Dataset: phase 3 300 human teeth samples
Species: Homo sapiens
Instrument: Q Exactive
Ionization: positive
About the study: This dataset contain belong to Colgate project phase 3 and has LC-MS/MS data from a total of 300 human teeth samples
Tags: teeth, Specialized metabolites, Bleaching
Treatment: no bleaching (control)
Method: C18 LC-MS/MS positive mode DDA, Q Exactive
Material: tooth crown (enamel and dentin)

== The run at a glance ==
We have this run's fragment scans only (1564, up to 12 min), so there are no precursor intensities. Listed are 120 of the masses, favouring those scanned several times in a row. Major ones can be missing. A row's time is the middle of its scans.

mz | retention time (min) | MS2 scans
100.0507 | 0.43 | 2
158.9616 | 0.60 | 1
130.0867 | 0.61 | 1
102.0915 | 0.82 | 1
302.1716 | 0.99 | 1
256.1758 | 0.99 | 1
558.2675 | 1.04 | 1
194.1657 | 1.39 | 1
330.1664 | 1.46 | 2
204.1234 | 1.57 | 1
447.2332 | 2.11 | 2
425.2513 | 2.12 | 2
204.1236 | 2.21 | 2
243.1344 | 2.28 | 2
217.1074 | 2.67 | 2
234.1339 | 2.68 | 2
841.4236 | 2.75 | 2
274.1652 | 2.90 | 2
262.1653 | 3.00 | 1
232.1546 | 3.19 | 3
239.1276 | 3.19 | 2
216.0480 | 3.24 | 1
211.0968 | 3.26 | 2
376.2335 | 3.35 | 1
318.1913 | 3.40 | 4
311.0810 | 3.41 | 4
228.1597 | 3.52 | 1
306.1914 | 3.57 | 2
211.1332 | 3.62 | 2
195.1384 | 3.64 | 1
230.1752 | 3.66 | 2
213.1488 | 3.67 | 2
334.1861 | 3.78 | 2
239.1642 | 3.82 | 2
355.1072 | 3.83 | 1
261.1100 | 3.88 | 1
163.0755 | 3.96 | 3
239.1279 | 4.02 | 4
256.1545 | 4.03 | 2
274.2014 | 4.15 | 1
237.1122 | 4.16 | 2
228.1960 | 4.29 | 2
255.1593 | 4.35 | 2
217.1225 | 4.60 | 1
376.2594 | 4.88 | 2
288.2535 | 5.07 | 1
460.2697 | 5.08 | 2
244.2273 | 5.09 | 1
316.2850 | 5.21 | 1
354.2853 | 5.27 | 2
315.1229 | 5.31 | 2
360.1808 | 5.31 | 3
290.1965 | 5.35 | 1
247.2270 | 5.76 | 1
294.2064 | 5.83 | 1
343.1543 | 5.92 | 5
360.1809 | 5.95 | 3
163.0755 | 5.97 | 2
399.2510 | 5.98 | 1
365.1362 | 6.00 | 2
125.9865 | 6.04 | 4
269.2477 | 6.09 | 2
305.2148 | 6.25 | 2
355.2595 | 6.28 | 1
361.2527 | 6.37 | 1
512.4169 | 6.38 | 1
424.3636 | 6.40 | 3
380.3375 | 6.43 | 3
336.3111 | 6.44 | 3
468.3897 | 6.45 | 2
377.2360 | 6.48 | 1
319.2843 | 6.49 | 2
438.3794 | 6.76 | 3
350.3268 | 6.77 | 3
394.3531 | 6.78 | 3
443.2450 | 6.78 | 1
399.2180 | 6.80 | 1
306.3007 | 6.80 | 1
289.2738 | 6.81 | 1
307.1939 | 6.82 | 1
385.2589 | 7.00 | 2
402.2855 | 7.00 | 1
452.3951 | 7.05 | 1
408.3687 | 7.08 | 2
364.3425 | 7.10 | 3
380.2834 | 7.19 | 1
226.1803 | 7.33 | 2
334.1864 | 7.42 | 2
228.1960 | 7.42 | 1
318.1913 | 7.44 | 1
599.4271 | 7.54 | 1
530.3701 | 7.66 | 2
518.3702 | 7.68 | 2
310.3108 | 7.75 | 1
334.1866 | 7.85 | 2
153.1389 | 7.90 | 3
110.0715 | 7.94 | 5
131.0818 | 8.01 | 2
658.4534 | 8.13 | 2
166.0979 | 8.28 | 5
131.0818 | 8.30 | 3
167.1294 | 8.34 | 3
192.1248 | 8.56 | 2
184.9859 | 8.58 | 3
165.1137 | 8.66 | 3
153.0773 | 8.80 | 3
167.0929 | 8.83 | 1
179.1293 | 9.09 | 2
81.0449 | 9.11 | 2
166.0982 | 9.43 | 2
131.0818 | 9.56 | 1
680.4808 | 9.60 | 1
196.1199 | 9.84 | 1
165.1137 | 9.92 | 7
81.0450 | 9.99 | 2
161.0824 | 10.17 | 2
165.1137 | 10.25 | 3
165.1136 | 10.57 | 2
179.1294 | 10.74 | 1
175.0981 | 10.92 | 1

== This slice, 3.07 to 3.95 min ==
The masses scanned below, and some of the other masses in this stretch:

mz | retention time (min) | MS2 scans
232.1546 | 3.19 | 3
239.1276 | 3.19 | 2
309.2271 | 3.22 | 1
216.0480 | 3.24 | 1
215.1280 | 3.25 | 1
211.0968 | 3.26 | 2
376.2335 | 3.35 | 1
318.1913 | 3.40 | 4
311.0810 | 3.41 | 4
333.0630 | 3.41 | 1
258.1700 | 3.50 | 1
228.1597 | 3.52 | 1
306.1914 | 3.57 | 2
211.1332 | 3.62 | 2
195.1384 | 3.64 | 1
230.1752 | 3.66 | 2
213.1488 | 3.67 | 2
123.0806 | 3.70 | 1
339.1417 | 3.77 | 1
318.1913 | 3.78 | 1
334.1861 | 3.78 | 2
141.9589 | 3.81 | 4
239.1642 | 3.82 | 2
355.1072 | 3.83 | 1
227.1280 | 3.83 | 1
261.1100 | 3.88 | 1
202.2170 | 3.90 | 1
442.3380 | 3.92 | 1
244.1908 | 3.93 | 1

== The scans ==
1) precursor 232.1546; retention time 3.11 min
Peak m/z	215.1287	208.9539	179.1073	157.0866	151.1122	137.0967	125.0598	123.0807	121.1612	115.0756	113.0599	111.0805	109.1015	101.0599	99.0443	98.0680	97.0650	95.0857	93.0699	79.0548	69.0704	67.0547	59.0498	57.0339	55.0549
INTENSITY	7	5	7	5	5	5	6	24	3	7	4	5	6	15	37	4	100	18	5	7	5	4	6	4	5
Composition C11H22NO4+; not identified further. Estimated probability 1.00.
Annotated peaks:
- 55.0549: C4H7+
- 59.0498: C3H7O+
- 69.0704: C5H9+
- 79.0548: C6H7+
- 93.0699: C7H9+
- 95.0857: C7H11+
- 97.0650: C6H9O+
- 99.0443: C5H7O2+
- 101.0599: C5H9O2+
- 109.1015: C8H13+
- 111.0805: C7H11O+
- 113.0599: C6H9O2+
- 115.0756: C6H11O2+
- 123.0807: C8H11O+
- 125.0598: C7H9O2+
- 137.0967: C9H13O+
- 151.1122: C10H15O+
- 157.0866: C8H13O3+ (loss of C3H9NO)
- 179.1073: C11H15O2+ (loss of 2 H2O + NH3)
- 215.1287: C11H19O4+ (loss of NH3)

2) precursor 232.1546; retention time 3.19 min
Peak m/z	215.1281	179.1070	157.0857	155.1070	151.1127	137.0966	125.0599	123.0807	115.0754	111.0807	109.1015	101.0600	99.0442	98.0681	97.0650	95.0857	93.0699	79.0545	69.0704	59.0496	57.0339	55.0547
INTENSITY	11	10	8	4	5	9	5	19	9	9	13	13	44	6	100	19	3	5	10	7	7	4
Composition C11H22NO4+; not identified further. Estimated probability 1.00.
Annotated peaks:
- 57.0339: C3H5O+
- 59.0496: C3H7O+
- 69.0704: C5H9+
- 79.0545: C6H7+
- 95.0857: C7H11+
- 97.0650: C6H9O+
- 99.0442: C5H7O2+
- 101.0600: C5H9O2+
- 109.1015: C8H13+
- 111.0807: C7H11O+
- 115.0754: C6H11O2+
- 123.0807: C8H11O+
- 125.0599: C7H9O2+
- 137.0966: C9H13O+
- 151.1127: C10H15O+
- 157.0857: C8H13O3+ (loss of C3H9NO)
- 179.1070: C11H15O2+ (loss of 2 H2O + NH3)
- 215.1281: C11H19O4+ (loss of NH3)

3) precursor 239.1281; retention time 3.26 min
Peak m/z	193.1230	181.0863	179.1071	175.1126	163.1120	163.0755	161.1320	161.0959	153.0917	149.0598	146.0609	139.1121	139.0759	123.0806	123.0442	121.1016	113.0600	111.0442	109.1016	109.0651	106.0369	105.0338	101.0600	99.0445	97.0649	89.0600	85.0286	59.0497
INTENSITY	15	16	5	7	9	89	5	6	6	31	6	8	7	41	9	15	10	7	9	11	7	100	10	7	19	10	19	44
Composition C13H19O4+; not identified further. Estimated probability 0.99. Likely class: Benzene and substituted derivatives.
Annotated peaks:
- 59.0497: C3H7O+
- 85.0286: C4H5O2+
- 89.0600: C4H9O2+
- 97.0649: C6H9O+
- 99.0445: C5H7O2+
- 101.0600: C5H9O2+
- 105.0338: C7H5O+
- 109.0651: C7H9O+
- 109.1016: C8H13+
- 111.0442: C6H7O2+
- 113.0600: C6H9O2+
- 121.1016: C9H13+
- 123.0442: C7H7O2+
- 123.0806: C8H11O+
- 139.0759: C8H11O2+
- 139.1121: C9H15O+
- 149.0598: C9H9O2+ (loss of C4H10O2)
- 153.0917: C9H13O2+ (loss of C4H6O2)
- 161.0959: C11H13O+ (loss of C2H6O3)
- 161.1320: C12H17+ (loss of CH2O4)
- 163.0755: C10H11O2+ (loss of C3H8O2)
- 163.1120: C11H15O+ (loss of C2H4O3)
- 175.1126: C12H15O+ (loss of CH2O2 + H2O)
- 179.1071: C11H15O2+ (loss of C2H4O2)
- 181.0863: C10H13O3+ (loss of C3H6O)
- 193.1230: C12H17O2+ (loss of CH2O2)

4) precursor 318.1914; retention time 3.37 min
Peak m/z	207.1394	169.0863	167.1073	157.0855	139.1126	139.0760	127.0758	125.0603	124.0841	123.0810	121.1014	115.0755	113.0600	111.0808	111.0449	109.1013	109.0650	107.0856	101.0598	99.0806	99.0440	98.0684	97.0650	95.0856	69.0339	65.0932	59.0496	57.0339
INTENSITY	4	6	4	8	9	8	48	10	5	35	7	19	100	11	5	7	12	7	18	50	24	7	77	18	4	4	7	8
Likely formula C15H24O6 ([M+NH4]+, ion C15H28NO6+). Estimated probability 0.95.
Annotated peaks:
- 57.0339: C3H5O+
- 59.0496: C3H7O+
- 69.0339: C4H5O+
- 95.0856: C7H11+
- 97.0650: C6H9O+
- 99.0440: C5H7O2+
- 99.0806: C6H11O+
- 101.0598: C5H9O2+
- 107.0856: C8H11+
- 109.0650: C7H9O+
- 109.1013: C8H13+
- 111.0449: C6H7O2+
- 111.0808: C7H11O+
- 113.0600: C6H9O2+
- 115.0755: C6H11O2+
- 121.1014: C9H13+
- 123.0810: C8H11O+
- 125.0603: C7H9O2+
- 127.0758: C7H11O2+
- 139.0760: C8H11O2+
- 139.1126: C9H15O+
- 157.0855: C8H13O3+
- 167.1073: C10H15O2+
- 169.0863: C9H13O3+
- 207.1394: C13H19O2+

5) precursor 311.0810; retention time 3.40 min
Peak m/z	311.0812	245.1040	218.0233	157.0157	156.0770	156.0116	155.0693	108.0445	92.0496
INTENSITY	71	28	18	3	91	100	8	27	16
Neutral formula C12H14N4O4S ([M+H]+); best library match Sulfadimethoxine, SMILES COc1cc(NS(=O)(=O)c2ccc(N)cc2)nc(OC)n1. Ambiguous: Sulfadoxine (COc1ncnc(NS(=O)(=O)c2ccc(N)cc2)c1OC) fits too. Class: Benzene and substituted derivatives.
Annotated peaks:
- 92.0496: C6H6N+
- 108.0445: C6H6NO+
- 156.0116: C6H6NO2S+
- 156.0770: C6H10N3O2+
- 218.0233: C6H8N3O4S+ (loss of C6H7N)
- 245.1040: C12H13N4O2+ (loss of H2O2S)
- 311.0812: C12H15N4O4S+ (precursor)

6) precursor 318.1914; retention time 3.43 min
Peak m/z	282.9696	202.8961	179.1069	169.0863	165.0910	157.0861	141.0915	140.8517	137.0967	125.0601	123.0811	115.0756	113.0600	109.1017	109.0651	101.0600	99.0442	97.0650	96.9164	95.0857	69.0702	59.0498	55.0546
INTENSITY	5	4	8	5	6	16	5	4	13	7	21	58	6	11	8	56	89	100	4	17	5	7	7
Likely formula C15H24O6 ([M+NH4]+, ion C15H28NO6+). Estimated probability 0.90.
Structure candidates for C15H24O6 [M+NH4]+, most likely first:
- CC=COC1C(C2COC(C)(C)O2)OC2OC(C)(C)OC21, p=0.12
- none of these, p=0.88
Annotated peaks:
- 55.0546: C4H7+
- 59.0498: C3H7O+
- 69.0702: C5H9+
- 95.0857: C7H11+
- 97.0650: C6H9O+
- 99.0442: C5H7O2+
- 101.0600: C5H9O2+
- 109.0651: C7H9O+
- 109.1017: C8H13+
- 113.0600: C6H9O2+
- 115.0756: C6H11O2+
- 123.0811: C8H11O+
- 125.0601: C7H9O2+
- 137.0967: C9H13O+
- 141.0915: C8H13O2+
- 157.0861: C8H13O3+
- 165.0910: C10H13O2+
- 169.0863: C9H13O3+

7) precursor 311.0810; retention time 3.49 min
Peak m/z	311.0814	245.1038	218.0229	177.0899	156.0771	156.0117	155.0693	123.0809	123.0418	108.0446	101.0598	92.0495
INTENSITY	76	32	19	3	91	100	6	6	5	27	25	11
C12H14N4O4S, seen as [M+H]+. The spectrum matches Sulfadimethoxine, COc1cc(NS(=O)(=O)c2ccc(N)cc2)nc(OC)n1 (MSI level 2). Belongs to Benzenoids / Benzene and substituted derivatives.
Annotated peaks:
- 92.0495: C6H6N+ (piece *c1ccc(N)cc1)
- 108.0446: C6H6NO+
- 156.0117: C6H6NO2S+ (piece *S(=O)(=O)c1ccc(N)cc1)
- 156.0771: C6H10N3O2+ (piece *Nc1cc(OC)nc(OC)n1)
- 218.0229: C6H8N3O4S+ (piece *S(=O)(=O)Nc1cc(OC)nc(OC)n1)
- 245.1038: C12H13N4O2+ (loss of H2O2S)
- 311.0814: C12H15N4O4S+ (precursor)

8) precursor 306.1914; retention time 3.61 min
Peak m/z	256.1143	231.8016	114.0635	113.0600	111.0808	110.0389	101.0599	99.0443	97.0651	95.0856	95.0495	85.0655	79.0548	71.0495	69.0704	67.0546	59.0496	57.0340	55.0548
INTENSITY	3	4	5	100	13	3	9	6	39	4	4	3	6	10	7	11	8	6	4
Composition C14H28NO6+; not identified further. Estimated probability 0.99.
Annotated peaks:
- 57.0340: C3H5O+
- 59.0496: C3H7O+
- 67.0546: C5H7+
- 69.0704: C5H9+
- 71.0495: C4H7O+
- 79.0548: C6H7+
- 95.0495: C6H7O+
- 95.0856: C7H11+
- 97.0651: C6H9O+
- 99.0443: C5H7O2+
- 101.0599: C5H9O2+
- 111.0808: C7H11O+
- 113.0600: C6H9O2+

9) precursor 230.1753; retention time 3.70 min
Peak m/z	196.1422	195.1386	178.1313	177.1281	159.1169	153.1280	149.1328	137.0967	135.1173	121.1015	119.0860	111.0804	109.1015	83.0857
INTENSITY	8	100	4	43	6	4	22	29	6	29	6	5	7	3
Likely formula C12H20O3 ([M+NH4]+, ion C12H24NO3+). Estimated probability 0.97. Likely class: Lactones.
Annotated peaks:
- 109.1015: C8H13+
- 111.0804: C7H11O+
- 119.0860: C9H11+
- 121.1015: C9H13+
- 135.1173: C10H15+
- 137.0967: C9H13O+
- 149.1328: C11H17+
- 159.1169: C12H15+
- 177.1281: C12H17O+ (loss of 2 H2O + NH3)
- 195.1386: C12H19O2+ (loss of H2O + NH3)

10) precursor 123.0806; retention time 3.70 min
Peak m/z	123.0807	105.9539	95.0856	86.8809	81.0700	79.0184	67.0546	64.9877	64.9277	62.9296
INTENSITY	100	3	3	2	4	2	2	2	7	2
Likely formula C8H10O ([M+H]+, ion C8H11O+).

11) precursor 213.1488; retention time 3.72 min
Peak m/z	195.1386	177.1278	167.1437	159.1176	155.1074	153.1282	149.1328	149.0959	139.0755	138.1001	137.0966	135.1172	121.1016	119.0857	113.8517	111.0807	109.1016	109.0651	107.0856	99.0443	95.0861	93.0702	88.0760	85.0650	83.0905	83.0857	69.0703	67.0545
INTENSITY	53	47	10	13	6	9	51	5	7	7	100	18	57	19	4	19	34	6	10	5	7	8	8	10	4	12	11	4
Comes out with scan 9, and together they fit one molecule, C12H20O3, as [M+NH4]+ there and [M+H]+ here. That would make the ion C12H21O3+.
Annotated peaks:
- 69.0703: C5H9+
- 83.0857: C6H11+
- 85.0650: C5H9O+
- 93.0702: C7H9+
- 95.0861: C7H11+
- 99.0443: C5H7O2+
- 107.0856: C8H11+
- 109.0651: C7H9O+
- 109.1016: C8H13+
- 111.0807: C7H11O+
- 119.0857: C9H11+
- 121.1016: C9H13+ (loss of C3H8O3)
- 135.1172: C10H15+ (loss of C2H6O3)
- 137.0966: C9H13O+ (loss of C3H8O2)
- 139.0755: C8H11O2+ (loss of C4H10O)
- 149.0959: C10H13O+
- 149.1328: C11H17+ (loss of CH2O2 + H2O)
- 153.1282: C10H17O+ (loss of C2H4O2)
- 155.1074: C9H15O2+ (loss of C3H6O)
- 159.1176: C12H15+ (loss of 3 H2O)
- 167.1437: C11H19O+ (loss of CH2O2)
- 177.1278: C12H17O+ (loss of 2 H2O)
- 195.1386: C12H19O2+ (loss of H2O)

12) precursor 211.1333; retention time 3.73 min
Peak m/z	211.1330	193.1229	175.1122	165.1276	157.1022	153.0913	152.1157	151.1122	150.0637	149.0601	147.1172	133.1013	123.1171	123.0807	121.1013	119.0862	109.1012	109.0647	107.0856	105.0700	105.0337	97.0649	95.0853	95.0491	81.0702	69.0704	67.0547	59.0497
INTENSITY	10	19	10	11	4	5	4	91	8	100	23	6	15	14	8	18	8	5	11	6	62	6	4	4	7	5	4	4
Composition C12H19O3+; not identified further. Estimated probability 1.00.
Annotated peaks:
- 59.0497: C3H7O+
- 67.0547: C5H7+
- 69.0704: C5H9+
- 81.0702: C6H9+
- 97.0649: C6H9O+
- 105.0337: C7H5O+
- 105.0700: C8H9+
- 107.0856: C8H11+
- 109.0647: C7H9O+
- 109.1012: C8H13+
- 119.0862: C9H11+ (loss of C3H8O3)
- 121.1013: C9H13+ (loss of C3H6O3)
- 123.0807: C8H11O+ (loss of C4H8O2)
- 123.1171: C9H15+ (loss of C3H4O3)
- 133.1013: C10H13+ (loss of C2H6O3)
- 147.1172: C11H15+ (loss of CH2O2 + H2O)
- 149.0601: C9H9O2+
- 151.1122: C10H15O+ (loss of C2H4O2)
- 153.0913: C9H13O2+ (loss of C3H6O)
- 165.1276: C11H17O+ (loss of CH2O2)
- 175.1122: C12H15O+ (loss of 2 H2O)
- 193.1229: C12H17O2+ (loss of H2O)
- 211.1330: C12H19O3+ (precursor)

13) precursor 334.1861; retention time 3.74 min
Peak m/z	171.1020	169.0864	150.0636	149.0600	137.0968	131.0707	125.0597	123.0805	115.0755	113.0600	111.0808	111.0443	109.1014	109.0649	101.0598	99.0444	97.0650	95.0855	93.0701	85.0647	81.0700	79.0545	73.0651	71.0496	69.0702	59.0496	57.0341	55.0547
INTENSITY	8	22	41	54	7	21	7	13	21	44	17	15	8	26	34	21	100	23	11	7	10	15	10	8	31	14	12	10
Likely formula C15H24O7 ([M+NH4]+, ion C15H28NO7+). Estimated probability 0.90.
Structure candidates for C15H24O7 [M+NH4]+, most likely first:
- CC1(C)OCC(C2OC(C)(C)OC2C2OC(C)(C)OC2=O)O1, p=0.11
- none of these, p=0.89
Annotated peaks:
- 55.0547: C4H7+
- 57.0341: C3H5O+
- 59.0496: C3H7O+
- 69.0702: C5H9+
- 71.0496: C4H7O+
- 73.0651: C4H9O+
- 79.0545: C6H7+
- 81.0700: C6H9+
- 85.0647: C5H9O+
- 93.0701: C7H9+
- 95.0855: C7H11+
- 97.0650: C6H9O+
- 99.0444: C5H7O2+
- 101.0598: C5H9O2+
- 109.0649: C7H9O+
- 109.1014: C8H13+
- 111.0443: C6H7O2+
- 111.0808: C7H11O+
- 113.0600: C6H9O2+
- 115.0755: C6H11O2+
- 123.0805: C8H11O+
- 125.0597: C7H9O2+
- 131.0707: C6H11O3+
- 137.0968: C9H13O+
- 149.0600: C9H9O2+
- 169.0864: C9H13O3+
- 171.1020: C9H15O3+

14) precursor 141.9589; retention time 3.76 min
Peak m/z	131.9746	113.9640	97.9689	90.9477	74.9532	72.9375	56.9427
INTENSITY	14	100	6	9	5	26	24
Reads as inorganic or metal-containing ion. Estimated probability 0.80.

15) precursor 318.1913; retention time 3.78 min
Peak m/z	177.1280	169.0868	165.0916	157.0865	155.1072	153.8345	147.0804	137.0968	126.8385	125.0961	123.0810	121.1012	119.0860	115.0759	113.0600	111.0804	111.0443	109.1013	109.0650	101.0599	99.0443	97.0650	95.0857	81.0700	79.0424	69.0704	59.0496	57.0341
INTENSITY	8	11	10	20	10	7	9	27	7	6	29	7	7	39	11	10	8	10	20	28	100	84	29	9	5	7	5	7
Likely formula C15H24O6 ([M+NH4]+, ion C15H28NO6+). Estimated probability 0.88.
Structure candidates for C15H24O6 [M+NH4]+, most likely first:
- CC=COC1C(C2COC(C)(C)O2)OC2OC(C)(C)OC21, p=0.11
- none of these, p=0.89
Annotated peaks:
- 57.0341: C3H5O+
- 59.0496: C3H7O+
- 69.0704: C5H9+
- 81.0700: C6H9+
- 95.0857: C7H11+
- 97.0650: C6H9O+
- 99.0443: C5H7O2+
- 101.0599: C5H9O2+
- 109.0650: C7H9O+
- 109.1013: C8H13+
- 111.0443: C6H7O2+
- 111.0804: C7H11O+
- 113.0600: C6H9O2+
- 115.0759: C6H11O2+
- 119.0860: C9H11+
- 121.1012: C9H13+
- 123.0810: C8H11O+
- 125.0961: C8H13O+
- 137.0968: C9H13O+
- 147.0804: C10H11O+
- 155.1072: C9H15O2+
- 157.0865: C8H13O3+
- 165.0916: C10H13O2+
- 169.0868: C9H13O3+
- 177.1280: C12H17O+

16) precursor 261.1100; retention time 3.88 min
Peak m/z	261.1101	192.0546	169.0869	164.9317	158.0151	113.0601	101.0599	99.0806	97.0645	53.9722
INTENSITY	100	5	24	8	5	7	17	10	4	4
Tentative composition C13H18NaO4+. Estimated probability 0.52.
Structure candidates for C13H18O4 [M+Na]+, most likely first:
- ethyl 2-(2-phenylmethoxyethoxy)acetate, CCOC(=O)COCCOCc1ccccc1, p=0.12
- 3-methoxybutyl 2-phenoxyacetate, COC(C)CCOC(=O)COc1ccccc1, p=0.03
- none of these, p=0.85
Annotated peaks:
- 97.0645: C6H9O+
- 99.0806: C6H11O+
- 101.0599: C5H9O2+
- 113.0601: C6H9O2+
- 169.0869: C9H13O3+ (loss of C4H5NaO)
- 261.1101: C13H18NaO4+ (precursor)

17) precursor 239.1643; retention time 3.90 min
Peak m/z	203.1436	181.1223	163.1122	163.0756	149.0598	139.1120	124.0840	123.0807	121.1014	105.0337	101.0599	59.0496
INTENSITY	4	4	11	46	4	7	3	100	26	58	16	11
Likely formula C14H22O3 ([M+H]+, ion C14H23O3+). Estimated probability 0.92.
Structure candidates for C14H22O3 [M+H]+, most likely first:
- 2-[(3S,4R)-4-methyl-2-oxo-3-(3-oxobutyl)cyclohexyl]propanal, CC(=O)CCC1C(=O)C(C(C)C=O)CCC1C, p=0.11
- CC(=O)CC=C=C1C(C)(C)CC(O)CC1(C)O, p=0.03
- none of these, p=0.86
Annotated peaks:
- 59.0496: C3H7O+
- 101.0599: C5H9O2+
- 105.0337: C7H5O+
- 121.1014: C9H13+
- 123.0807: C8H11O+
- 139.1120: C9H15O+
- 163.1122: C11H15O+ (loss of C3H8O2)

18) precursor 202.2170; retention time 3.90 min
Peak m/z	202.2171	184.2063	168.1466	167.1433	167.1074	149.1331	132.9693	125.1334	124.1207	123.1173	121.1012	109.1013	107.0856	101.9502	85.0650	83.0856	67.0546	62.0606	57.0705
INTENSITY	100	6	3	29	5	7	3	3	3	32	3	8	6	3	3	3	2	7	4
Likely formula C12H27NO ([M+H]+, ion C12H28NO+).

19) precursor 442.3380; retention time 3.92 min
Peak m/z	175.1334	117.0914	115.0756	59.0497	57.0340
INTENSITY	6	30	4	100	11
[M+NH4]+ of C21H44O8, probably PPG (7), CC(O)COC(C)COC(C)COC(C)COC(C)COC(C)COC(C)CO. Estimated probability 0.85. Likely class: Organooxygen compounds.
Structure candidates for C21H44O8 [M+NH4]+, most likely first:
- PPG (7), CC(O)COC(C)COC(C)COC(C)COC(C)COC(C)COC(C)CO, p=0.85
- CC(O)COCC(C)OCC(C)OCC(C)OCC(C)OCC(C)OCC(C)O, p=0.03
- none of these, p=0.12
Annotated peaks:
- 57.0340: C3H5O+
- 59.0497: C3H7O+
- 115.0756: C6H11O2+
- 117.0914: C6H13O2+
- 175.1334: C9H19O3+

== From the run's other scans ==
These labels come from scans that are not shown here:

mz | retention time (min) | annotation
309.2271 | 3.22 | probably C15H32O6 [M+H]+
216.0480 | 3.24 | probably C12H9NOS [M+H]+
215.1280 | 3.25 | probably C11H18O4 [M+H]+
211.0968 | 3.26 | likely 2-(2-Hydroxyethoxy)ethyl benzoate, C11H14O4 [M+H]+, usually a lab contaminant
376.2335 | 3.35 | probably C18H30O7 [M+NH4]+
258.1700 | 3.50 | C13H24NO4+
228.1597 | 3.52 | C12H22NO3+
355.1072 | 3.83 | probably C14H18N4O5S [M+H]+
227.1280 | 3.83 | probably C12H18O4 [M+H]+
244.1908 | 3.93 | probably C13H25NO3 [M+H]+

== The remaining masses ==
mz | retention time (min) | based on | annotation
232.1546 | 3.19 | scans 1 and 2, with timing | probably [M+NH4]+ of the molecule that gives 215.1280 (C11H18O4)
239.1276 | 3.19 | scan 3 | C13H19O4+
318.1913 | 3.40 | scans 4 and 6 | probably C15H24O6 [M+NH4]+
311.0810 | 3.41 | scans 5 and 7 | putatively Sulfadimethoxine or an isomer, C12H14N4O4S [M+H]+, often an added standard
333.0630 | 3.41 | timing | probably [M+Na]+ of the molecule that gives 311.0810 (putatively Sulfadimethoxine or an isomer), often an added standard
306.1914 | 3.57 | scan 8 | C14H28NO6+
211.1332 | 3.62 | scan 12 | C12H19O3+
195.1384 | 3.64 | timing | probably [M+H-H2O]+ of the molecule that gives 213.1488 (C12H20O3)
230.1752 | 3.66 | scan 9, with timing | probably [M+NH4]+ of the molecule that gives 213.1488 (C12H20O3)
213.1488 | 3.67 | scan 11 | probably C12H20O3 [M+H]+
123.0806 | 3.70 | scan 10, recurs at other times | probably C8H10O [M+H]+ (perhaps background, or a peak's tail)
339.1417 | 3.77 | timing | probably [M+Na]+ of the molecule that gives 334.1861 (C15H24O7)
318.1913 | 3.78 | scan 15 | probably C15H24O6 [M+NH4]+
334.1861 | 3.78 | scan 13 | probably C15H24O7 [M+NH4]+
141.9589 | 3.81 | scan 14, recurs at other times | probably an inorganic or metal-containing ion (perhaps background, or a peak's tail)
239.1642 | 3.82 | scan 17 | probably C14H22O3 [M+H]+
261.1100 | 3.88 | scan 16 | tentatively C13H18NaO4+
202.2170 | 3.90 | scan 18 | probably C12H27NO [M+H]+
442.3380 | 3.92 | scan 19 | likely PPG (7), C21H44O8 [M+NH4]+, usually a lab contaminant

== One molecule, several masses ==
- At 3.25 min, 2 masses probably come from one molecule, C11H18O4: 215.1280 [M+H]+ and 232.1546 [M+NH4]+.
- At 3.41 min, 2 masses probably come from one molecule, putatively Sulfadimethoxine or an isomer (C12H14N4O4S), often an added standard: 311.0810 [M+H]+ and 333.0630 [M+Na]+.
- At 3.67 min, 3 masses probably come from one molecule, C12H20O3: 213.1488 [M+H]+, 230.1752 [M+NH4]+ and 195.1384 [M+H-H2O]+.
- At 3.78 min, 2 masses probably come from one molecule, C15H24O7: 334.1861 [M+NH4]+ and 339.1417 [M+Na]+.